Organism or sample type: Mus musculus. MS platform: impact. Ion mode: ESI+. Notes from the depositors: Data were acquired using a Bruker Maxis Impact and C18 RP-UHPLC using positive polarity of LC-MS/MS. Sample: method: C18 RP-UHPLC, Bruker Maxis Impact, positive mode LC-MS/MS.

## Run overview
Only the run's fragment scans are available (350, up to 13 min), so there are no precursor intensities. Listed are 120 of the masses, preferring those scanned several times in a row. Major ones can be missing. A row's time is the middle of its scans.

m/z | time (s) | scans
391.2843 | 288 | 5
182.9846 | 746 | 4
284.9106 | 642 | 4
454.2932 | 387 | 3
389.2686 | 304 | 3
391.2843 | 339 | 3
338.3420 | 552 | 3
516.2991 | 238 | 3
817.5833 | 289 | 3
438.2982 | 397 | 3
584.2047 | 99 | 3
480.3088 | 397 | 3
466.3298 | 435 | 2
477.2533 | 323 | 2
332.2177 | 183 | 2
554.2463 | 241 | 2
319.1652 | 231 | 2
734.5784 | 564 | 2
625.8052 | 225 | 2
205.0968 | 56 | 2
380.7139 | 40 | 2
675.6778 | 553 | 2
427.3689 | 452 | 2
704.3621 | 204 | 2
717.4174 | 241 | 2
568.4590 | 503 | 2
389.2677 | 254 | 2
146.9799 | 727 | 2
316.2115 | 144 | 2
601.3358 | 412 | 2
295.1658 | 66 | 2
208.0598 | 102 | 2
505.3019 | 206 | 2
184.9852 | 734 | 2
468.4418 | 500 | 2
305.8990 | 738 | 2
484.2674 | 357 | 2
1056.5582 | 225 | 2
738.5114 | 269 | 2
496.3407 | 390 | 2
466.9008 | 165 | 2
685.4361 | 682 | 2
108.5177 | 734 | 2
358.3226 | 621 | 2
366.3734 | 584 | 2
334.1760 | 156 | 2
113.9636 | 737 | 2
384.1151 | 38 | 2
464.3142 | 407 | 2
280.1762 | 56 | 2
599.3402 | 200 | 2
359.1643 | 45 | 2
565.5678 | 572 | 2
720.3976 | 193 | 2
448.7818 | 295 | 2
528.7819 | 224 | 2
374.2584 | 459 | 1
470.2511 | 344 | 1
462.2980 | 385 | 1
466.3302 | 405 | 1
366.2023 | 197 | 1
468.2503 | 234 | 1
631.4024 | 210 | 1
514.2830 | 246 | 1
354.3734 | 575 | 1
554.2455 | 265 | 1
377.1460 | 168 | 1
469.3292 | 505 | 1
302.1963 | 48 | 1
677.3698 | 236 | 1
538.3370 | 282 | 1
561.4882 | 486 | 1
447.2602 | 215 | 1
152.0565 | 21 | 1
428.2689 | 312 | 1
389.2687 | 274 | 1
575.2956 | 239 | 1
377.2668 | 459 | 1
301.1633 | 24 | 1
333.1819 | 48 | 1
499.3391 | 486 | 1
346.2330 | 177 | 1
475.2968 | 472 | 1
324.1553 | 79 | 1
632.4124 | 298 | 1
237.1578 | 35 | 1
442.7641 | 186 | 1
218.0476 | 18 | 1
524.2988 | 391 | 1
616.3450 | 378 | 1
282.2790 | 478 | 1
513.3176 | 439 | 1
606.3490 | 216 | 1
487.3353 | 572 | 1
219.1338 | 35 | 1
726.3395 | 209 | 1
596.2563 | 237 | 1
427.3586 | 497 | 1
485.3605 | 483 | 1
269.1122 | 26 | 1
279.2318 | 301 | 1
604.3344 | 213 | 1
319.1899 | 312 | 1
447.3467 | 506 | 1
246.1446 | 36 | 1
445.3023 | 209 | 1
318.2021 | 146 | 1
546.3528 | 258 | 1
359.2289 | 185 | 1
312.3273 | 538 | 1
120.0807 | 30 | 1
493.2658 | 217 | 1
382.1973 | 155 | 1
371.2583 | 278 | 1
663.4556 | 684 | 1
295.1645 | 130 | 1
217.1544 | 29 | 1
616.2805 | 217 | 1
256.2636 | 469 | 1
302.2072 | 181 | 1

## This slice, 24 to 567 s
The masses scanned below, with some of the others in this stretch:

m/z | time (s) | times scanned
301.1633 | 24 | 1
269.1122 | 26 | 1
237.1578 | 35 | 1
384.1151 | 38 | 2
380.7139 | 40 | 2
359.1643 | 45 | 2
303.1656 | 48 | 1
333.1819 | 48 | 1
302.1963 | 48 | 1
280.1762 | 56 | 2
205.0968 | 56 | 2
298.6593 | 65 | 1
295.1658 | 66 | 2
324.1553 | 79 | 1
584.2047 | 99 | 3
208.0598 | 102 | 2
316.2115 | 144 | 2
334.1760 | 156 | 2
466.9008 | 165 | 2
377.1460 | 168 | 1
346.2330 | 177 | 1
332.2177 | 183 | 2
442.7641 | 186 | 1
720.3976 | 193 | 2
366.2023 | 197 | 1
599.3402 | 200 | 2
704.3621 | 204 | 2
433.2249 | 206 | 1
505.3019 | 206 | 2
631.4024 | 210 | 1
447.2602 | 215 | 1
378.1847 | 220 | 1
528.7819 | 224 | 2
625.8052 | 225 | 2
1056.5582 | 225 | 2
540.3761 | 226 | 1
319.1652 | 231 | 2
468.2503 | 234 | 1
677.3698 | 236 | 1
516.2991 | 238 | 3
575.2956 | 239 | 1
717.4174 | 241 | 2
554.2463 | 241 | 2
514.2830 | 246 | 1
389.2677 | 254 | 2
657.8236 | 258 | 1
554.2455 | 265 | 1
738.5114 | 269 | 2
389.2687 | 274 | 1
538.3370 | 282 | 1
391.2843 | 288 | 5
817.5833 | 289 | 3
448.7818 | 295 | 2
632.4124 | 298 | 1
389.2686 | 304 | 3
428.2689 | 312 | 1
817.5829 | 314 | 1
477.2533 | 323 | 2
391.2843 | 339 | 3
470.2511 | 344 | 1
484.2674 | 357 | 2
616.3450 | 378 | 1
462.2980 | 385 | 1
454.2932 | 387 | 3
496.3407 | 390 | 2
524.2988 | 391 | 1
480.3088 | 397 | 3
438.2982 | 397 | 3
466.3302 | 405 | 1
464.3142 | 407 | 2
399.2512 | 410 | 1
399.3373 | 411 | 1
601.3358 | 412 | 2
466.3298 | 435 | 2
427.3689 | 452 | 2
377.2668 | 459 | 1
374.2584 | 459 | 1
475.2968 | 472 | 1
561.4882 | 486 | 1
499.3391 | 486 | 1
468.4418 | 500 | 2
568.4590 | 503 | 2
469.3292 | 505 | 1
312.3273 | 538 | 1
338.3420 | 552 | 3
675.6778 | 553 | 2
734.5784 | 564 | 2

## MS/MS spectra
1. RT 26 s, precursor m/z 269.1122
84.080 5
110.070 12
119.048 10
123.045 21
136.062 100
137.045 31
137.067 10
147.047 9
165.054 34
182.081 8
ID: Ion formula C12H17N2O5+; adduct and structure open. This scan alone may not settle the call.

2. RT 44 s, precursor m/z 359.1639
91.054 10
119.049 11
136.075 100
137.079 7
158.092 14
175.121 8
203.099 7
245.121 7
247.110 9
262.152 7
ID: By mass alone: 158.092 C6H12N3O2+, 91.054 C7H7+.

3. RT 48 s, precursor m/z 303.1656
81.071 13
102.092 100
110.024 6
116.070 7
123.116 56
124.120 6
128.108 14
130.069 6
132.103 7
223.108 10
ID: By mass alone: 128.108 C7H14NO+, 123.116 C9H15+, 116.070 C5H10NO2+, 110.024 C5H4NO2+, 102.092 C5H12NO+. Ranked ion formulas (unconfirmed): C12H23N4O5+ 0.43.

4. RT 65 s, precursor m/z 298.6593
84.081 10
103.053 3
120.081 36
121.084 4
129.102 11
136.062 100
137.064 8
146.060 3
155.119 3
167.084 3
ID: By mass alone: 84.081 C5H10N+.

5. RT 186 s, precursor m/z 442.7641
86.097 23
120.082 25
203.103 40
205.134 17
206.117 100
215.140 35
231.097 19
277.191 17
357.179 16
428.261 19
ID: By mass alone: 86.097 C5H12N+. Possible markers: 86.097 (leucine or isoleucine immonium).

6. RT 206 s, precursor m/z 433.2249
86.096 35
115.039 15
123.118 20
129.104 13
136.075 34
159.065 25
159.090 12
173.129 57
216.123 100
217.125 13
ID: By mass alone: 115.039 C5H7O3+, 86.096 C5H12N+. Possible markers: 86.096 (leucine or isoleucine immonium).

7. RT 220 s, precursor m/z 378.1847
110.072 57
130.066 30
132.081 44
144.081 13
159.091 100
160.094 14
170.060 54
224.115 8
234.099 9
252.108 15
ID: By mass alone: 159.091 C10H11N2+, 144.081 C10H10N+, 132.081 C9H10N+, 130.066 C9H8N+. Possible markers: 159.091 (tryptophan immonium), 130.066 (indole methylene).

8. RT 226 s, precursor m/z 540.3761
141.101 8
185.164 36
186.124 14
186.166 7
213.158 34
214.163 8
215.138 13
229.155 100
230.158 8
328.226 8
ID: C27H50N5O6+; most likely C27H49N5O6 as [M+H]+. No structure assigned.
Peaks: 229.155 C11H21N2O3+ | 186.124 C8H16N3O2+

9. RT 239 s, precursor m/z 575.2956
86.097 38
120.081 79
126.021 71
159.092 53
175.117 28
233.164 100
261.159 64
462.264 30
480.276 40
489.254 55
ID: By mass alone: 120.081 C8H10N+, 86.097 C5H12N+. Possible markers: 120.081 (phenylalanine immonium), 86.097 (leucine or isoleucine immonium).

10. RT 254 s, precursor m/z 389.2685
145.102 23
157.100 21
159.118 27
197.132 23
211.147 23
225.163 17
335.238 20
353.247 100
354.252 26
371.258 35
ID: 3alpha,6beta,7beta,12alpha-Tetrahydroxy-5beta-cholan-24-oic Acid, C24H40O6, [M+H-2H2O]+, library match (level 2). SMILES CC(CCC(=O)O)C1CCC2C3C(O)C(O)C4CC(O)CCC4(C)C3CC(O)C12C.
Peaks: 371.258 C24H35O3+ (H2O lost) | 353.247 C24H33O2+ (2 H2O lost) | 335.238 C24H31O+ (3 H2O lost) | 225.163 C17H21+ (C7H16O4 lost) | 211.147 C16H19+ (C8H18O4 lost) | 197.132 C15H17+ (C9H20O4 lost) | 157.100 C12H13+ | 145.102 C11H13+

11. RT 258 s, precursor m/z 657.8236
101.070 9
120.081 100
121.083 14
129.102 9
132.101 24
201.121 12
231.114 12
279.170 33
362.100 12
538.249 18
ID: By mass alone: 120.081 C8H10N+, 101.070 C4H9N2O+. Possible markers: 120.081 (phenylalanine immonium).

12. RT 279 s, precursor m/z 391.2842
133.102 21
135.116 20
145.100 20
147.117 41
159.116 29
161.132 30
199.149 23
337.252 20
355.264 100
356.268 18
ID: C24H39O4+; most likely C24H40O5 as [M+H-H2O]+. No structure assigned.
Peaks: 355.264 C24H35O2+ (2 H2O lost) | 337.252 C24H33O+ (3 H2O lost) | 199.149 C15H19+ (C9H20O4 lost) | 161.132 C12H17+ | 159.116 C12H15+ | 147.117 C11H15+ | 145.100 C11H13+ | 135.116 C10H15+ | 133.102 C10H13+
Ranked candidates: 3alpha,12alpha-Dihydroxy-5beta-chol-8-en-24-oic Acid, CC(CCC(=O)O)C1CCC2C3=C(CC(O)C21C)C1(C)CCC(O)CC1CC3 as [M+H]+ 16% | cholic acid, CC(CCC(=O)O)C1CCC2C3C(O)CC4CC(O)CCC4(C)C3CC(O)C12C as [M+H-H2O]+ 10% | avicholic acid, CC(CCC(=O)O)C1C(O)CC2C3C(O)CC4CC(O)CCC4(C)C3CCC21C as [M+H-H2O]+ 3% | none of these 71%

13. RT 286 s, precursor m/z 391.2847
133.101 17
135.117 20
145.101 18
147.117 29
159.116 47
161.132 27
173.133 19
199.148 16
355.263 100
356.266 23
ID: C24H39O4+; most likely C24H38O4 as [M+H]+. No structure assigned.
Peaks: 355.263 C24H35O2+ (2 H2O lost) | 199.148 C15H19+ (C9H20O4 lost) | 173.133 C13H17+ | 161.132 C12H17+ | 159.116 C12H15+ | 147.117 C11H15+ | 145.101 C11H13+ | 135.117 C10H15+ | 133.101 C10H13+
Ranked candidates: CC(CCC(=O)O)C1CCC2C3CC(=O)C4CC(O)CCC4(C)C3CCC12C as [M+H]+ 16% | 3beta,7beta-Dihydroxychol-5-en-24-oic Acid, CC(CCC(=O)O)C1CCC2C3C(O)C=C4CC(O)CCC4(C)C3CCC12C as [M+H]+ 6% | Muricholic acid, CC(CCC(=O)O)C1CCC2C3C(O)C(O)C4CC(O)CCC4(C)C3CCC12C as [M+H-H2O]+ 4% | 12alpha-hydroxy-3-oxo-5beta-cholan-24-oate, CC(CCC(=O)O)C1CCC2C3CCC4CC(=O)CCC4(C)C3CC(O)C12C as [M+H]+ 4% | none of these 70%

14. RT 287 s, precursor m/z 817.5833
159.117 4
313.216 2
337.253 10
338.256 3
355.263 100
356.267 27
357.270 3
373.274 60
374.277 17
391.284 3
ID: Comes out with scan 12, and together they fit one molecule, C24H40O5, as [M+H-H2O]+ there and [2M+H]+ here. The ion is then C48H81O10+.
Peaks: 373.274 C24H37O3+ | 355.263 C24H35O2+ | 337.253 C24H33O+ | 159.117 C12H15+

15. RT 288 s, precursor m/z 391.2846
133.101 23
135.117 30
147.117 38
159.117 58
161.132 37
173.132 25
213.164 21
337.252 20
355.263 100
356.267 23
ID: C24H39O4+; most likely C24H38O4 as [M+H]+. No structure assigned.
Peaks: 355.263 C24H35O2+ (2 H2O lost) | 337.252 C24H33O+ (3 H2O lost) | 213.164 C16H21+ (C8H18O4 lost) | 173.132 C13H17+ | 161.132 C12H17+ | 159.117 C12H15+ | 147.117 C11H15+ | 135.117 C10H15+ | 133.101 C10H13+
Ranked candidates: CC(CCC(=O)O)C1CCC2C3CC(=O)C4CC(O)CCC4(C)C3CCC12C as [M+H]+ 16% | 3beta,7beta-Dihydroxychol-5-en-24-oic Acid, CC(CCC(=O)O)C1CCC2C3C(O)C=C4CC(O)CCC4(C)C3CCC12C as [M+H]+ 6% | Muricholic acid, CC(CCC(=O)O)C1CCC2C3C(O)C(O)C4CC(O)CCC4(C)C3CCC12C as [M+H-H2O]+ 4% | 12alpha-hydroxy-3-oxo-5beta-cholan-24-oate, CC(CCC(=O)O)C1CCC2C3CCC4CC(=O)CCC4(C)C3CC(O)C12C as [M+H]+ 4% | none of these 70%

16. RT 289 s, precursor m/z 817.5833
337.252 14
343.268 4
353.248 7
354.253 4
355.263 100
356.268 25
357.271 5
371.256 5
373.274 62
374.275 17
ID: Appears at about the same time as scan 12, and together they fit one molecule, C24H40O5, as [M+H-H2O]+ there and [2M+H]+ here. So this ion is probably C48H81O10+.
Peaks: 373.274 C24H37O3+ | 371.256 C24H35O3+ | 355.263 C24H35O2+ | 353.248 C24H33O2+ | 337.252 C24H33O+

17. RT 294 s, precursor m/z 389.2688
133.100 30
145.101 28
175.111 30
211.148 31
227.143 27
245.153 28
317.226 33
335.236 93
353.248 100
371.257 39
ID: Ion formula C24H37O4+; adduct and structure open.
Peaks: 371.257 C24H35O3+ (H2O lost) | 353.248 C24H33O2+ (2 H2O lost) | 335.236 C24H31O+ (3 H2O lost) | 317.226 C24H29+ | 245.153 C16H21O2+ (C8H16O2 lost) | 227.143 C16H19O+ (C8H18O3 lost) | 211.148 C16H19+ (C8H18O4 lost) | 175.111 C12H15O+ | 145.101 C11H13+ | 133.100 C10H13+

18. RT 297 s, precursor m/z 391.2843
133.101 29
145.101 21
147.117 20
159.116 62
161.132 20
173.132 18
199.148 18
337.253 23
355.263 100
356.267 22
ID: Ion formula C24H39O4+; adduct and structure open.
Peaks: 355.263 C24H35O2+ (2 H2O lost) | 337.253 C24H33O+ (3 H2O lost) | 199.148 C15H19+ (C9H20O4 lost) | 173.132 C13H17+ | 161.132 C12H17+ | 159.116 C12H15+ | 147.117 C11H15+ | 145.101 C11H13+ | 133.101 C10H13+

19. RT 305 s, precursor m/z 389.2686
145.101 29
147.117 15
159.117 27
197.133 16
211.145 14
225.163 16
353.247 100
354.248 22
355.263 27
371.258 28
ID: Ion formula C24H37O4+; adduct and structure open. Class: Steroids and steroid derivatives.
Peaks: 371.258 C24H35O3+ (H2O lost) | 353.247 C24H33O2+ (2 H2O lost) | 225.163 C17H21+ (C7H16O4 lost) | 197.133 C15H17+ (C9H20O4 lost) | 159.117 C12H15+ | 147.117 C11H15+ | 145.101 C11H13+

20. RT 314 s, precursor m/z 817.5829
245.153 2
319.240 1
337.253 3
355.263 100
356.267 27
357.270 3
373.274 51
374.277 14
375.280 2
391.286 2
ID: Ion formula C48H81O10+; adduct and structure open. Class: Steroids and steroid derivatives.
Peaks: 373.274 C24H37O3+ | 355.263 C24H35O2+

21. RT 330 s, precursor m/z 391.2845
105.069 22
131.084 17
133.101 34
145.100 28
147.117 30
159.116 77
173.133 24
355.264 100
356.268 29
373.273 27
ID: C24H39O4+; most likely C24H38O4 as [M+H]+. No structure assigned.
Peaks: 373.273 C24H37O3+ (H2O lost) | 355.264 C24H35O2+ (2 H2O lost) | 173.133 C13H17+ | 159.116 C12H15+ | 147.117 C11H15+ | 145.100 C11H13+ | 133.101 C10H13+ | 105.069 C8H9+
Ranked candidates: CC(CCC(=O)O)C1CCC2C3CC(=O)C4CC(O)CCC4(C)C3CCC12C as [M+H]+ 16% | 3beta,7beta-Dihydroxychol-5-en-24-oic Acid, CC(CCC(=O)O)C1CCC2C3C(O)C=C4CC(O)CCC4(C)C3CCC12C as [M+H]+ 6% | Muricholic acid, CC(CCC(=O)O)C1CCC2C3C(O)C(O)C4CC(O)CCC4(C)C3CCC12C as [M+H-H2O]+ 4% | 12alpha-hydroxy-3-oxo-5beta-cholan-24-oate, CC(CCC(=O)O)C1CCC2C3CCC4CC(=O)CCC4(C)C3CC(O)C12C as [M+H]+ 4% | none of these 70%

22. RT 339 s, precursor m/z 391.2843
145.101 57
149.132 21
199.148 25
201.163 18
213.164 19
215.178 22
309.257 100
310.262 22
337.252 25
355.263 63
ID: Level 2: 12-Ketolithocholic acid | C24H38O4 | [M+H]+ | CC(CCC(=O)O)C1CCC2C3CCC4CC(O)CCC4(C)C3CC(=O)C12C.
Peaks: 355.263 C24H35O2+ (2 H2O lost) | 337.252 C24H33O+ (3 H2O lost) | 309.257 C23H33+ | 215.178 C16H23+ (C8H16O4 lost) | 213.164 C16H21+ (C8H18O4 lost) | 201.163 C15H21+ (C9H18O4 lost) | 199.148 C15H19+ (C9H20O4 lost) | 149.132 C11H17+ | 145.101 C11H13+

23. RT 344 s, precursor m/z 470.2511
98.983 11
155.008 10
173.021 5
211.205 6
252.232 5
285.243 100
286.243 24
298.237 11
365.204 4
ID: Likely the lipid LPS 14:0 (C20H40NO9P, [M+H]+).
Peaks: 298.237 C17H32NO3+ (C3H9O6P lost) | 285.243 C17H33O3+ (C3H8NO6P lost) | 252.232 C16H30NO+ | 211.205 C14H27O+ | 173.021 C3H10O6P+

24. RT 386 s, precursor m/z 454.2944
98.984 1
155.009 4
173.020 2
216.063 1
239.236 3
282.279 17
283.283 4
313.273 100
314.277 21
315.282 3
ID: Fragments are those of a lysophosphatidylethanolamine. Mass fits LPE 16:0, C21H44NO7P, as [M+H]+.
Peaks: 313.273 C19H37O3+ (C2H8NO4P lost) | 282.279 C18H36NO+ (C3H9O6P lost)

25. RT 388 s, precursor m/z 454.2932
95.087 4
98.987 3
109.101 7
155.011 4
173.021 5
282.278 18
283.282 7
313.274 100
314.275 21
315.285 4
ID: LPE 16:0, C21H44NO7P, [M+H]+; lysophosphatidylethanolamine by its class-specific fragments.
Peaks: 313.274 C19H37O3+ (C2H8NO4P lost) | 282.278 C18H36NO+ (C3H9O6P lost) | 173.021 C3H10O6P+ | 109.101 C8H13+

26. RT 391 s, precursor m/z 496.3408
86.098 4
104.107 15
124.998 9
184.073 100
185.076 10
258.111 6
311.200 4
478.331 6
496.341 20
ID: Fragments are those of a lysophosphatidylcholine. Mass fits LPC 16:0, C24H50NO7P, as [M+H]+.
Peaks: 496.341 C24H51NO7P+ precursor | 478.331 C24H49NO6P+ (H2O lost) | 184.073 C5H15NO4P+ | 104.107 C5H14NO+

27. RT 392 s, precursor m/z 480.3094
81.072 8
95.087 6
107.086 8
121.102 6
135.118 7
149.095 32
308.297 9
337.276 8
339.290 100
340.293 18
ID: Fragments are those of a lysophosphatidylethanolamine. Mass fits LPE 18:1, C23H46NO7P, as [M+H]+. The chain is known only by its carbons and double bonds.
Peaks: 339.290 C21H39O3+ (C2H8NO4P lost) | 149.095 C10H13O+ | 121.102 C9H13+ | 107.086 C8H11+

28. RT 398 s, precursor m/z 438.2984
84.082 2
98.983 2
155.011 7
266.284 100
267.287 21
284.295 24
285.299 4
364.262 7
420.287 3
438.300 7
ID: C21H44NO6P, seen as [M+H]+: LPE O-16:1.
Peaks: 438.300 C21H45NO6P+ precursor | 420.287 C21H43NO5P+ (H2O lost) | 364.262 C18H39NO4P+ (C3H6O2 lost) | 284.295 C18H38NO+ (C3H7O5P lost) | 266.284 C18H36N+ (C3H9O6P lost) | 155.011 C3H8O5P+ | 98.983 H4O4P+

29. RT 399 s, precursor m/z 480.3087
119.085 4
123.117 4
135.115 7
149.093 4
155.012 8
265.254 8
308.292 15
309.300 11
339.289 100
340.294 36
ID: [M+H]+ of LPE 18:1, C23H46NO7P (rule-based lipid annotation).
Peaks: 339.289 C21H39O3+ (C2H8NO4P lost) | 119.085 C9H11+

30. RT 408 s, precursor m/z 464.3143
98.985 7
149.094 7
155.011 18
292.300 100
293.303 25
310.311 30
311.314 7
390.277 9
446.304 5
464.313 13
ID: C23H47NO6P+; most likely C23H46NO6P as [M+H]+. No structure assigned.
Peaks: 464.313 C23H47NO6P+ precursor | 446.304 C23H45NO5P+ (H2O lost) | 390.277 C20H41NO4P+ (C3H6O2 lost) | 310.311 C20H40NO+ (C3H7O5P lost) | 292.300 C20H38N+ (C3H9O6P lost) | 155.011 C3H8O5P+
Ranked candidates for C23H46NO6P [M+H]+: CCCCCC=CCC=CCCCCCCCCNCCOP(=O)(O)OCC(O)CO (in silico) 14% | none of these 86%

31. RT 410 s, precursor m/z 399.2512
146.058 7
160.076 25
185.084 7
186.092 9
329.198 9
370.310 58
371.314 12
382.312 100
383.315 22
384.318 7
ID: Ion formula C18H40O7P+; adduct and structure open. This scan alone may not settle the call. Some main peaks are unassigned, so the spectrum may be mixed.

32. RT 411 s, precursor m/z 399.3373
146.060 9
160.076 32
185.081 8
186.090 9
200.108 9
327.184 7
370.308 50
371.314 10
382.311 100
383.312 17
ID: Losses from the precursor: NH3 to 382.311. Ranked ion formulas (unconfirmed): C26H43N2O+ 0.97. The first would be C26H42N2O as [M+H]+. Assuming C26H43N2O+: fragments: 382.311 C26H40NO+, 370.308 C25H40NO+, 160.076 C10H10NO+, 146.060 C9H8NO+.

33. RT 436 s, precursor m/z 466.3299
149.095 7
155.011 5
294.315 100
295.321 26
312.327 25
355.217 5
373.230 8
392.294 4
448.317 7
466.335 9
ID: C23H49NO6P+; most likely C23H48NO6P as [M+H]+. No structure assigned. Class: Glycerophospholipids.
Peaks: 448.317 C23H47NO5P+ (H2O lost) | 312.327 C20H42NO+ (C3H7O5P lost) | 294.315 C20H40N+ (C3H9O6P lost) | 155.011 C3H8O5P+ | 149.095 C10H13O+
Ranked candidates for C23H48NO6P [M+H]+: CCCCCCCCC=CCCCCCCCCNCCOP(=O)(O)OCC(O)CO (in silico) 9% | none of these 91%

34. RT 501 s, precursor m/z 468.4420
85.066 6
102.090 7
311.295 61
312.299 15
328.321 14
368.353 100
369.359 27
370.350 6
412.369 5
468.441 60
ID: [M+H]+ of C29H57NO3; a weak lead is CCCCCCCCCCCCCCCCCC(=O)OCCN1C(C)(C)CC(O)CC1(C)C or something close to it.
Peaks: 468.441 C29H58NO3+ precursor | 368.353 C23H46NO2+ (C6H12O lost) | 328.321 C20H42NO2+ (C9H16O lost) | 311.295 C20H39O2+ (C9H19NO lost) | 102.090 C5H12NO+

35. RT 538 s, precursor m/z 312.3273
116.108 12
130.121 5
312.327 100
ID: Ion formula C20H42NO+; adduct and structure open. This scan alone may not settle the call.

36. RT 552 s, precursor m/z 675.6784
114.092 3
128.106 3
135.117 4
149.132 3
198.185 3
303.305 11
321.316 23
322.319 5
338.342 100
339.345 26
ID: Ion formula C44H87N2O2+; adduct and structure open.
Peaks: 338.342 C22H44NO+ | 321.316 C22H41O+ | 303.305 C22H39+

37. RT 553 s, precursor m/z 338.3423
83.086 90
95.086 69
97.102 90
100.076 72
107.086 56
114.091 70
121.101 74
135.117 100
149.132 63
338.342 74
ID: Ion formula C22H44NO+; adduct and structure open. Class: Fatty Acyls.
Peaks: 338.342 C22H44NO+ precursor | 149.132 C11H17+ | 135.117 C10H15+ | 121.101 C9H13+ | 114.091 C6H12NO+ | 107.086 C8H11+ | 100.076 C5H10NO+ | 97.102 C7H13+ | 95.086 C7H11+ | 83.086 C6H11+

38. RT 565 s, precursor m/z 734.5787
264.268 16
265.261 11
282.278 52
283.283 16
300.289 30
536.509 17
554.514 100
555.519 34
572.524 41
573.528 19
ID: C40H80NO10+; most likely C40H79NO10 as [M+H]+. No structure assigned. Class: Sphingolipids.
Peaks: 572.524 C34H70NO5+ (C6H10O5 lost) | 554.514 C34H68NO4+ (C6H12O6 lost) | 300.289 C18H38NO2+ | 282.278 C18H36NO+ | 264.268 C18H34N+

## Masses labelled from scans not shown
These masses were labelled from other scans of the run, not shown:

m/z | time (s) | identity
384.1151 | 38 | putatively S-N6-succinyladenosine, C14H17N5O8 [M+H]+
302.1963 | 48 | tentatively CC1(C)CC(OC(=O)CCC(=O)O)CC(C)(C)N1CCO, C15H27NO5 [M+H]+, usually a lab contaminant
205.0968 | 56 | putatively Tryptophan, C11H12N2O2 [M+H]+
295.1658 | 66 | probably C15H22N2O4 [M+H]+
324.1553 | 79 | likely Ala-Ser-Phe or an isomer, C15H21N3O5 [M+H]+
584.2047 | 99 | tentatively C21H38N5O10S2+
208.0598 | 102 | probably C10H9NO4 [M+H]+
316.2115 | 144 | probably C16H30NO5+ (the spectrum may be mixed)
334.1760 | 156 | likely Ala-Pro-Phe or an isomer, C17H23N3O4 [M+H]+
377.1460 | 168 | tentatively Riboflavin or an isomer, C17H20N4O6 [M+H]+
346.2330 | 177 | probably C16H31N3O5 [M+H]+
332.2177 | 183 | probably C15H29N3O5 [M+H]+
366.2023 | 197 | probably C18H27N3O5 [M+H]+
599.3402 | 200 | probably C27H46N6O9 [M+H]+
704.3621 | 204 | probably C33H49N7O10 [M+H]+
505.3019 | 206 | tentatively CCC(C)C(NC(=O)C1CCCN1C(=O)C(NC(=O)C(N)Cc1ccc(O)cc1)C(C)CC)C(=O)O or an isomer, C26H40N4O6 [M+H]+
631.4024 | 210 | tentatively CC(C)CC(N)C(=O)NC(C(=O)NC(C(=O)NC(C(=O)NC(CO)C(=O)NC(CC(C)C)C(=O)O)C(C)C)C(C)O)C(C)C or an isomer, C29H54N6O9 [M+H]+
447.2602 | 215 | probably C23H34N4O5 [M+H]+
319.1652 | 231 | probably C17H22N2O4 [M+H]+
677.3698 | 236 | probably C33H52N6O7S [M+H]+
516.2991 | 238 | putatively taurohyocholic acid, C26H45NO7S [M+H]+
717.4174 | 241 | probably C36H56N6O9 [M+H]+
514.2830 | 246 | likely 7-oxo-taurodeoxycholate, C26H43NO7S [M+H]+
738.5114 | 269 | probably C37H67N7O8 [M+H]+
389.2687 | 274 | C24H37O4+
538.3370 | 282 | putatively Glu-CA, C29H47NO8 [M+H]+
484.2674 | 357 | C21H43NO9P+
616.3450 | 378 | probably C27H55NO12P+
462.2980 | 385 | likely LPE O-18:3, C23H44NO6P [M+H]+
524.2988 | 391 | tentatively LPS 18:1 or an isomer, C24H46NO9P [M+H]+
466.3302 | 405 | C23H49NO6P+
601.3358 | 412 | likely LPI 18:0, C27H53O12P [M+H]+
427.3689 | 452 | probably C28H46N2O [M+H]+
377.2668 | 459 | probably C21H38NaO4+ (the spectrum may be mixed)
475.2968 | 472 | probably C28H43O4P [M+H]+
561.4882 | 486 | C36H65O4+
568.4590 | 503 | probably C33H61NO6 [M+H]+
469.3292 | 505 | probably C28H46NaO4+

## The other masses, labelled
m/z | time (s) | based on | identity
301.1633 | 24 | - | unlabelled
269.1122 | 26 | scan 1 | probably C12H17N2O5+
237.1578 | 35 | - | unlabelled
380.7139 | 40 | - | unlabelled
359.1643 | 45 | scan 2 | unlabelled
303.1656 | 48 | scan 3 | unlabelled
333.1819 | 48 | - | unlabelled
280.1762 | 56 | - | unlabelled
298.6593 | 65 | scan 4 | unlabelled
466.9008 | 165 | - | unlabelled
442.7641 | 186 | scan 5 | unlabelled
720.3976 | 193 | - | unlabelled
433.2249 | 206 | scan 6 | unlabelled
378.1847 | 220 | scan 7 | unlabelled
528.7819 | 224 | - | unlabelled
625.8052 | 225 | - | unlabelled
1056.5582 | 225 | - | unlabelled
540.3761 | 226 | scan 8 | probably C27H49N5O6 [M+H]+
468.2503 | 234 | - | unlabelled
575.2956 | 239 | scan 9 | unlabelled
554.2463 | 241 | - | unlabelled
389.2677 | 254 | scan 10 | putatively 3alpha,6beta,7beta,12alpha-Tetrahydroxy-5beta-cholan-24-oic Acid, C24H40O6 [M+H-2H2O]+
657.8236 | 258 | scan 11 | unlabelled
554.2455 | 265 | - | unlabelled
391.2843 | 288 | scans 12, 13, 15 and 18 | probably C24H40O5 [M+H-H2O]+
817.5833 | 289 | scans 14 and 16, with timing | probably [2M+H]+ of the molecule that gives 391.2843 (C24H40O5)
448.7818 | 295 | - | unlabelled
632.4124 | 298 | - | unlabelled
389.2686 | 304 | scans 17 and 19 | C24H37O4+
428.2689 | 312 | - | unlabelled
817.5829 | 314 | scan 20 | C48H81O10+
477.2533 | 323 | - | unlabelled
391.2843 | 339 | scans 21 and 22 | putatively 12-Ketolithocholic acid, C24H38O4 [M+H]+
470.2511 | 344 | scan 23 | likely LPS 14:0, C20H40NO9P [M+H]+
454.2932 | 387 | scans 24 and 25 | LPE 16:0, C21H44NO7P [M+H]+
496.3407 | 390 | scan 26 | LPC 16:0, C24H50NO7P [M+H]+
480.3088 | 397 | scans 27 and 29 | LPE 18:1, C23H46NO7P [M+H]+
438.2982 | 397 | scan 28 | putatively LPE O-16:1, C21H44NO6P [M+H]+
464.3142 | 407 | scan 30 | probably C23H46NO6P [M+H]+
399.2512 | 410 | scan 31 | probably C18H40O7P+ (the spectrum may be mixed)
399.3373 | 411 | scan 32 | unlabelled
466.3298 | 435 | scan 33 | probably C23H48NO6P [M+H]+
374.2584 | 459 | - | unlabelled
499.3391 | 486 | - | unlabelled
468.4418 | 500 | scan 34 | tentatively CCCCCCCCCCCCCCCCCC(=O)OCCN1C(C)(C)CC(O)CC1(C)C or an isomer, C29H57NO3 [M+H]+, usually a lab contaminant
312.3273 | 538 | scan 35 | probably C20H42NO+
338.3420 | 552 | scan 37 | C22H44NO+
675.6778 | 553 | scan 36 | C44H87N2O2+
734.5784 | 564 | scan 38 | probably C40H79NO10 [M+H]+

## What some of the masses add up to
- At 288 s, 2 masses probably come from one molecule, C24H40O5: 391.2843 [M+H-H2O]+ and 817.5833 [2M+H]+.